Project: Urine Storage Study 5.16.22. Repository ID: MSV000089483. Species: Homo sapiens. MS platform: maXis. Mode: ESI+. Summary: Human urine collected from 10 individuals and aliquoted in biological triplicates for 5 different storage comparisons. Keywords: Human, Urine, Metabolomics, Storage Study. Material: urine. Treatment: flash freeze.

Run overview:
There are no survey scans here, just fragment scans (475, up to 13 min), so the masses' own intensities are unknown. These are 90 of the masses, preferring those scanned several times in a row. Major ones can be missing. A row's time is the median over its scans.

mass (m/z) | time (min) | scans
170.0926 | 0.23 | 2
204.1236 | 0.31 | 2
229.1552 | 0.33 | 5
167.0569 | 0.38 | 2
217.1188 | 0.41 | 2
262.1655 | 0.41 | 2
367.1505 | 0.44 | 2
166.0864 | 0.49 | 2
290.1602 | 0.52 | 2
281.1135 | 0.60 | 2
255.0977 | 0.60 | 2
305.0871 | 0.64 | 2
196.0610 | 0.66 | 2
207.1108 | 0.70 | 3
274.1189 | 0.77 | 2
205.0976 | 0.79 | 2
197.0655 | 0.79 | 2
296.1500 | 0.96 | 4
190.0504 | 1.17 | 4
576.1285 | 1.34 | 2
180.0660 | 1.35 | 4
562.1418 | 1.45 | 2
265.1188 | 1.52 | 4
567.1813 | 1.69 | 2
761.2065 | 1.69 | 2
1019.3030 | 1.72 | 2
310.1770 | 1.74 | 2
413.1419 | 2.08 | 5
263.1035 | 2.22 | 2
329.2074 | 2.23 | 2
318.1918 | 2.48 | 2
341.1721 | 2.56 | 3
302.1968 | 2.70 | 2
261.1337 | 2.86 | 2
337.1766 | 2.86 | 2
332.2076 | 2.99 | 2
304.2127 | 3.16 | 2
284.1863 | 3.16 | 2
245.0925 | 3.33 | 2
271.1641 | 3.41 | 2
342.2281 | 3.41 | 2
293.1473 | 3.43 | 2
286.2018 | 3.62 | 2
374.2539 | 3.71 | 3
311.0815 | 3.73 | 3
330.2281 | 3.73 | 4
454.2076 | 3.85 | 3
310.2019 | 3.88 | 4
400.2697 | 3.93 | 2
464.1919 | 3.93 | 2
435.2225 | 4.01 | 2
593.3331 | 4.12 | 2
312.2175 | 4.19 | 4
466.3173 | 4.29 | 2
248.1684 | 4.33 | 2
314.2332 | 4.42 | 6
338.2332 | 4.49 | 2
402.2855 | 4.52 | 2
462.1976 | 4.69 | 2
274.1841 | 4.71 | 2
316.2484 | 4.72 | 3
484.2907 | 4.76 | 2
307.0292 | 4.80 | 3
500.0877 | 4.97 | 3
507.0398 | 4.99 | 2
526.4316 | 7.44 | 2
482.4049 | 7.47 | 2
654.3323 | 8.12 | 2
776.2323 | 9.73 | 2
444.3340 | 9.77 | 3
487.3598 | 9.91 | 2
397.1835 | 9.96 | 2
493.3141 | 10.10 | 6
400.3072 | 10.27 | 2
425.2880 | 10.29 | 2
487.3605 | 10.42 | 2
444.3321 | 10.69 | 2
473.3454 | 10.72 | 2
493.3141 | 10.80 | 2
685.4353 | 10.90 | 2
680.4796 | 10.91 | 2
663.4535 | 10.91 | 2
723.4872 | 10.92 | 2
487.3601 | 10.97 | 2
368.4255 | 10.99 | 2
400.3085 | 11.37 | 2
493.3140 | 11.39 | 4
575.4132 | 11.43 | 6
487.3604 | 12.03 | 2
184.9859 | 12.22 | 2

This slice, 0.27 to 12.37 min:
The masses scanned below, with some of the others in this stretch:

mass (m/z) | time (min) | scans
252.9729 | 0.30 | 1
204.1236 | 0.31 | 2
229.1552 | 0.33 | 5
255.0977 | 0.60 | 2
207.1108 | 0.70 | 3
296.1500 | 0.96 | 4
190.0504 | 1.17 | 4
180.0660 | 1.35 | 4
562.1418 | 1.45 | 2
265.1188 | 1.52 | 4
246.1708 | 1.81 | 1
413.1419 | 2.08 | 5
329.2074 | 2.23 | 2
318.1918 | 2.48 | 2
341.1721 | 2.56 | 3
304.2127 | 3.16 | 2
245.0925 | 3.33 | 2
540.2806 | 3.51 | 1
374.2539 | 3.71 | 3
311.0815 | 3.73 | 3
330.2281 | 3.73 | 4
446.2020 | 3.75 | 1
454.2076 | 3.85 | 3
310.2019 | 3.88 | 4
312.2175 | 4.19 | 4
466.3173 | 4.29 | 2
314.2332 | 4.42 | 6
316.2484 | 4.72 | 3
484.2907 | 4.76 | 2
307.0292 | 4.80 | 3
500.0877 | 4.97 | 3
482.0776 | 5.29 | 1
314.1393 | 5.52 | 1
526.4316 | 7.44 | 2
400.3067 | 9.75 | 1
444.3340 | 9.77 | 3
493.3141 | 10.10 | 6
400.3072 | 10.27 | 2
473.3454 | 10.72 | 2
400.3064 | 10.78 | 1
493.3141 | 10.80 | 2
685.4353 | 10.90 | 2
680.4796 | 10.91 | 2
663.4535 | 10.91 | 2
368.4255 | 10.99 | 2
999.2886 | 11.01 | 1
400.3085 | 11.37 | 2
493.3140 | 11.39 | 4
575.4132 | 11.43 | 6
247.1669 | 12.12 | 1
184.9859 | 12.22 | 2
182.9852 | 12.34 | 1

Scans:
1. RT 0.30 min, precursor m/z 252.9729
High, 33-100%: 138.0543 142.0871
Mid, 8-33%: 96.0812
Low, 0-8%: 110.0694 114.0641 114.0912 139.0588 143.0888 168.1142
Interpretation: No annotation.

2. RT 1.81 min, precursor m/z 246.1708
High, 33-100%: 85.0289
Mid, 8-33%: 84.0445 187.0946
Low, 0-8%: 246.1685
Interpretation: Best ion formula, uncertain: C12H24NO4+. Estimated probability 0.89.
Peak assignments:
  246.1685: precursor
  85.0289: C4H5O2+
  84.0445: C4H6NO+

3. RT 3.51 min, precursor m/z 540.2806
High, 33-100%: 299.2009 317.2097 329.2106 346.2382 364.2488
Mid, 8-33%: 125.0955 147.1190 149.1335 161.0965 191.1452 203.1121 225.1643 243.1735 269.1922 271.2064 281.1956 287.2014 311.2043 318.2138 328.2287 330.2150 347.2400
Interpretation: Best ion formula, uncertain: C27H42NO10+. Estimated probability 0.59.
Peak assignments:
  364.2488: C21H34NO4+
  346.2382: C21H32NO3+
  329.2106: C21H29O3+
  328.2287: C21H30NO2+
  299.2009: C20H27O2+
  287.2014: C19H27O2+
  281.1956: C13H29O6+
  271.2064: C19H27O+
  225.1643: C17H21+
  161.0965: C11H13O+
  149.1335: C11H17+
  125.0955: C8H13O+

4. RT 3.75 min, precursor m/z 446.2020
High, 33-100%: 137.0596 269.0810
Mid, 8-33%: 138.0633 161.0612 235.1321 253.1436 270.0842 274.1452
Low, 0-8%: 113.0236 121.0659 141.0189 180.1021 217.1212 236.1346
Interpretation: Best ion formula, uncertain: C20H32NO10+. The call may need more than this one scan.

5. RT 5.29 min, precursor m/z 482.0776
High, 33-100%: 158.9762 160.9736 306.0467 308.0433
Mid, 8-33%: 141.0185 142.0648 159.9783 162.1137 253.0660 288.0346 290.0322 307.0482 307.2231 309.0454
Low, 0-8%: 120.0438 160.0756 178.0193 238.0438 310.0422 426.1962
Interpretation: Mass differences fit C6H8O6 to 306.0467. Small ions: 142.0648 C10H8N+, 141.0185 C6H5O4+.

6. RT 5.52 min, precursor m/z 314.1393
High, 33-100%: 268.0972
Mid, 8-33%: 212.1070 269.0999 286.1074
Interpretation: Likely Coumarin 314, CCOC(=O)c1cc2cc3c4c(c2oc1=O)CCCN4CCC3 (C18H19NO4, [M+H]+). Estimated probability 0.89.
Ranked candidates for C18H19NO4 [M+H]+:
  Coumarin 314, CCOC(=O)c1cc2cc3c4c(c2oc1=O)CCCN4CCC3, p=89%
  not listed, p=11%
Peak assignments:
  286.1074: C16H16NO4+ loss of C2H4
  268.0972: C16H14NO3+ loss of C2H6O
  212.1070: C14H14NO+

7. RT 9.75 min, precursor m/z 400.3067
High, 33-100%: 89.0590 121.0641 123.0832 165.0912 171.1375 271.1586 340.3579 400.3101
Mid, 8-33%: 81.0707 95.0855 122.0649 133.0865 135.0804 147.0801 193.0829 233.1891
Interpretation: Tentatively Triton X-45(n=4), CC(C)(C)CC(C)(C)c1ccc(OCCOCCOCCOCCO)cc1 (C22H38O5, [M+NH4]+). A better scan would help confirm this. Estimated probability 0.62.
Ranked candidates for C22H38O5 [M+NH4]+:
  Triton X-45(n=4), CC(C)(C)CC(C)(C)c1ccc(OCCOCCOCCOCCO)cc1, p=62%
  not listed, p=38%
Peak assignments:
  400.3101: precursor
  171.1375: C10H19O2+
  165.0912: C10H13O2+
  147.0801: C10H11O+
  135.0804: C9H11O+
  121.0641: C8H9O+
  95.0855: C7H11+
  81.0707: C6H9+

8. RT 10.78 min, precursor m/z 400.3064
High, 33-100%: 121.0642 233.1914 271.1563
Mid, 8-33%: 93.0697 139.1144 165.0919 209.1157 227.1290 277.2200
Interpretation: Tentatively Triton X-45(n=4), CC(C)(C)CC(C)(C)c1ccc(OCCOCCOCCOCCO)cc1 (C22H38O5, [M+NH4]+). A better scan would help confirm this. Estimated probability 0.62.
Ranked candidates for C22H38O5 [M+NH4]+:
  Triton X-45(n=4), CC(C)(C)CC(C)(C)c1ccc(OCCOCCOCCOCCO)cc1, p=62%
  not listed, p=38%
Peak assignments:
  227.1290: C12H19O4+
  165.0919: C10H13O2+
  121.0642: C8H9O+
  93.0697: C7H9+

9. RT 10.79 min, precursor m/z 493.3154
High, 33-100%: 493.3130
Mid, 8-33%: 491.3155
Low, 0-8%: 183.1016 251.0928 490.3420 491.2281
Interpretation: Best ion formula, uncertain: C26H46NaO7+. A better scan would help confirm this.

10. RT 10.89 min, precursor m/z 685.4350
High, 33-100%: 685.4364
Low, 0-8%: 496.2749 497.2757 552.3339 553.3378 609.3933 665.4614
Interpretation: Best ion formula, uncertain: C42H63NaO4P+. This ion alone may not settle the call.

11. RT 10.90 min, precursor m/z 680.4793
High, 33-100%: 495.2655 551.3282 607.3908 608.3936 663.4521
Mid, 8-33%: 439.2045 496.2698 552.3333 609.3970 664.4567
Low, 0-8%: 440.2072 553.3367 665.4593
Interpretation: Likely Tris(2,4-di-tert-butylphenyl)phosphate, CC(C)(C)c1ccc(OP(=O)(Oc2ccc(C(C)(C)C)cc2C(C)(C)C)Oc2ccc(C(C)(C)C)cc2C(C)(C)C)c(C(C)(C)C)c1 (C42H63O4P, [M+NH4]+). Estimated probability 0.80. Likely class: Organic phosphoric acids and derivatives.
Ranked candidates for C42H63O4P [M+NH4]+:
  Tris(2,4-di-tert-butylphenyl)phosphate, CC(C)(C)c1ccc(OP(=O)(Oc2ccc(C(C)(C)C)cc2C(C)(C)C)Oc2ccc(C(C)(C)C)cc2C(C)(C)C)c(C(C)(C)C)c1, p=80%
  not listed, p=20%
Peak assignments:
  607.3908: C38H56O4P+ loss of C4H11N
  551.3282: C34H48O4P+
  495.2655: C30H40O4P+
  439.2045: C26H32O4P+

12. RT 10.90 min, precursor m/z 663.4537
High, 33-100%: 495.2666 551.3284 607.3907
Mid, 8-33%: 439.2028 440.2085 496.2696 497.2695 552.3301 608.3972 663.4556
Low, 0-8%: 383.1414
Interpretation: Appears at about the same time as scan 11, and together they fit one molecule, C42H63O4P, as [M+NH4]+ there and [M+H]+ here. Neutral formula C42H63O4P ([M+H]+); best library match Tris(2,4-di-tert-butylphenyl)phosphate, SMILES C(C)(C)(C)c1ccc(OP(=O)(Oc2ccc(C(C)(C)C)cc2C(C)(C)C)Oc2ccc(C(C)(C)C)cc2C(C)(C)C)c(C(C)(C)C)c1.
Peak assignments:
  663.4556: precursor
  607.3907: C38H56O4P+ loss of C4H8
  551.3284: C34H48O4P+
  495.2666: C30H40O4P+
  439.2028: C26H32O4P+
  383.1414: C22H24O4P+

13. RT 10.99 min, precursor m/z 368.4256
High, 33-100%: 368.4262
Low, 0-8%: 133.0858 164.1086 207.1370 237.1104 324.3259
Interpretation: Best ion formula, uncertain: C25H54N+.

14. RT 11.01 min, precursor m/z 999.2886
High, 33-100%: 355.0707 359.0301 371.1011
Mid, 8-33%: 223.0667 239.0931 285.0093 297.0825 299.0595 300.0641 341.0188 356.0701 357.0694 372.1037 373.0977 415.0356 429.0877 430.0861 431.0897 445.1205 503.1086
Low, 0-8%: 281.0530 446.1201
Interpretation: Reads as siloxane background ion. Estimated probability 0.95.

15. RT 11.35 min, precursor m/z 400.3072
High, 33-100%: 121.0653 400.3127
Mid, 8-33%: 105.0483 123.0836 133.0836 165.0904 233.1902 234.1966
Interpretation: Tentatively Triton X-45(n=4), CC(C)(C)CC(C)(C)c1ccc(OCCOCCOCCOCCO)cc1 (C22H38O5, [M+NH4]+). A better scan would help confirm this. Estimated probability 0.62.
Ranked candidates for C22H38O5 [M+NH4]+:
  Triton X-45(n=4), CC(C)(C)CC(C)(C)c1ccc(OCCOCCOCCOCCO)cc1, p=62%
  not listed, p=38%
Peak assignments:
  165.0904: C10H13O2+
  121.0653: C8H9O+

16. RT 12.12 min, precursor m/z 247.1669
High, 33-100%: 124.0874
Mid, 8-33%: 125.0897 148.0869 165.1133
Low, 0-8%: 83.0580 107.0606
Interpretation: Best ion formula, uncertain: C12H19N6+. Estimated probability 0.74.
Peak assignments:
  165.1133: C8H13N4+ loss of C4H6N2
  148.0869: C8H10N3+ loss of C4H9N3
  124.0874: C6H10N3+
  107.0606: C6H7N2+

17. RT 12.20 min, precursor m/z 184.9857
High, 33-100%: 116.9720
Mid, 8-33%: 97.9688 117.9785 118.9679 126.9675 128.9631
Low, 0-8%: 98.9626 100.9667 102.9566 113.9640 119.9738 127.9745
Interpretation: Reads as inorganic or metal-containing ion. Estimated probability 0.80.

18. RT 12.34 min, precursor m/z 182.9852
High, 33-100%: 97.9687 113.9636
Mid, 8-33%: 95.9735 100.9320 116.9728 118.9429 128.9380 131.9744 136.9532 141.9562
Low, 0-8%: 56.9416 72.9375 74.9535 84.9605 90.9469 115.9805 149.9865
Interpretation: Reads as inorganic or metal-containing ion. Estimated probability 0.80.

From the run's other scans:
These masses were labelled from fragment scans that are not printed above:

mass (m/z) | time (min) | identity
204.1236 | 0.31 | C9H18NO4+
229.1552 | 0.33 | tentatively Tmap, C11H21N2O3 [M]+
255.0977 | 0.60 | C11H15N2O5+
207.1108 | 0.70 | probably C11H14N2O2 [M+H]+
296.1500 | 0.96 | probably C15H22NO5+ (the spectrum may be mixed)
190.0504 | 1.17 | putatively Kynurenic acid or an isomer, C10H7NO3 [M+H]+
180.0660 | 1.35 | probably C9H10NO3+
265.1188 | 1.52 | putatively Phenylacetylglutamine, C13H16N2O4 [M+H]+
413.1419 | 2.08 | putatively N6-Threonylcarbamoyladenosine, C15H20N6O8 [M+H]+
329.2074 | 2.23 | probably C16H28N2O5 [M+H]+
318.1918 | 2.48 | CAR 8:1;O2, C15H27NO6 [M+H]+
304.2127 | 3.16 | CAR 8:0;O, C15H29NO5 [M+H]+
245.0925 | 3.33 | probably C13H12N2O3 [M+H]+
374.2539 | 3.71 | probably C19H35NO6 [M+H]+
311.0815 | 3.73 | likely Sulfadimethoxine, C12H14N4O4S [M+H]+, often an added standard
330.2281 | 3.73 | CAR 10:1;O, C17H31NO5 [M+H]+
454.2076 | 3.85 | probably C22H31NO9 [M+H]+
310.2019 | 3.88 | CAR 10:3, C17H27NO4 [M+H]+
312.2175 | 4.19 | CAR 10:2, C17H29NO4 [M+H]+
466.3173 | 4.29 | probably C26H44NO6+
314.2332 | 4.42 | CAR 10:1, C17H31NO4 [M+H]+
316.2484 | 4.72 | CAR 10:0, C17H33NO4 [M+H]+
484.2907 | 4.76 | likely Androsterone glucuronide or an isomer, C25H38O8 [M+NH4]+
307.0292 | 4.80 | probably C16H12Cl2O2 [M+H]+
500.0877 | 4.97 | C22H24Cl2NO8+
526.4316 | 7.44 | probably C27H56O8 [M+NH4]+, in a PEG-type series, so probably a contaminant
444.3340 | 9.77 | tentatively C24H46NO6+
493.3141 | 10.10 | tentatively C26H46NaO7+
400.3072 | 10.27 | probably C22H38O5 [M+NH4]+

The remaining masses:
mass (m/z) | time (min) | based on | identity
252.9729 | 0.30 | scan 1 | unlabelled
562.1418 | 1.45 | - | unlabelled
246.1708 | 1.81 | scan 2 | tentatively C12H24NO4+
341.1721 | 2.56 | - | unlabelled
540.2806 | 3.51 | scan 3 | tentatively C27H42NO10+
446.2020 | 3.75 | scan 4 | tentatively C20H32NO10+
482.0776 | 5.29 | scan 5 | unlabelled
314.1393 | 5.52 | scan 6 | likely Coumarin 314, C18H19NO4 [M+H]+, usually a lab contaminant
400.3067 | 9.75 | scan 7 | tentatively Triton X-45(n=4), C22H38O5 [M+NH4]+, usually a lab contaminant
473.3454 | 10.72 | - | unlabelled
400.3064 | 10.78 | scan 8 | tentatively Triton X-45(n=4), C22H38O5 [M+NH4]+, usually a lab contaminant
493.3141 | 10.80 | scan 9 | tentatively C26H46NaO7+
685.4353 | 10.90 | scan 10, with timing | probably [M+Na]+ of the molecule that gives 663.4535 (putatively Tris(2,4-di-tert-butylphenyl)phosphate), usually a lab contaminant
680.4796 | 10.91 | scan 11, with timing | probably [M+NH4]+ of the molecule that gives 663.4535 (putatively Tris(2,4-di-tert-butylphenyl)phosphate), usually a lab contaminant
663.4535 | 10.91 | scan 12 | putatively Tris(2,4-di-tert-butylphenyl)phosphate, C42H63O4P [M+H]+, usually a lab contaminant
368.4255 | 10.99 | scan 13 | tentatively C25H54N+
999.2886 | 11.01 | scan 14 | probably a siloxane background ion
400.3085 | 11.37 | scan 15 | tentatively Triton X-45(n=4), C22H38O5 [M+NH4]+, usually a lab contaminant
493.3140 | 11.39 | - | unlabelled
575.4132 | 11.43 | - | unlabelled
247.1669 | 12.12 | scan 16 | tentatively C12H19N6+
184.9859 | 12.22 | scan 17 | probably an inorganic or metal-containing ion
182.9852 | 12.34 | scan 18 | probably an inorganic or metal-containing ion

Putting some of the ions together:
- At 10.91 min, 3 masses probably come from one molecule, putatively Tris(2,4-di-tert-butylphenyl)phosphate (C42H63O4P), usually a lab contaminant: 663.4535 [M+H]+, 685.4353 [M+Na]+ and 680.4796 [M+NH4]+.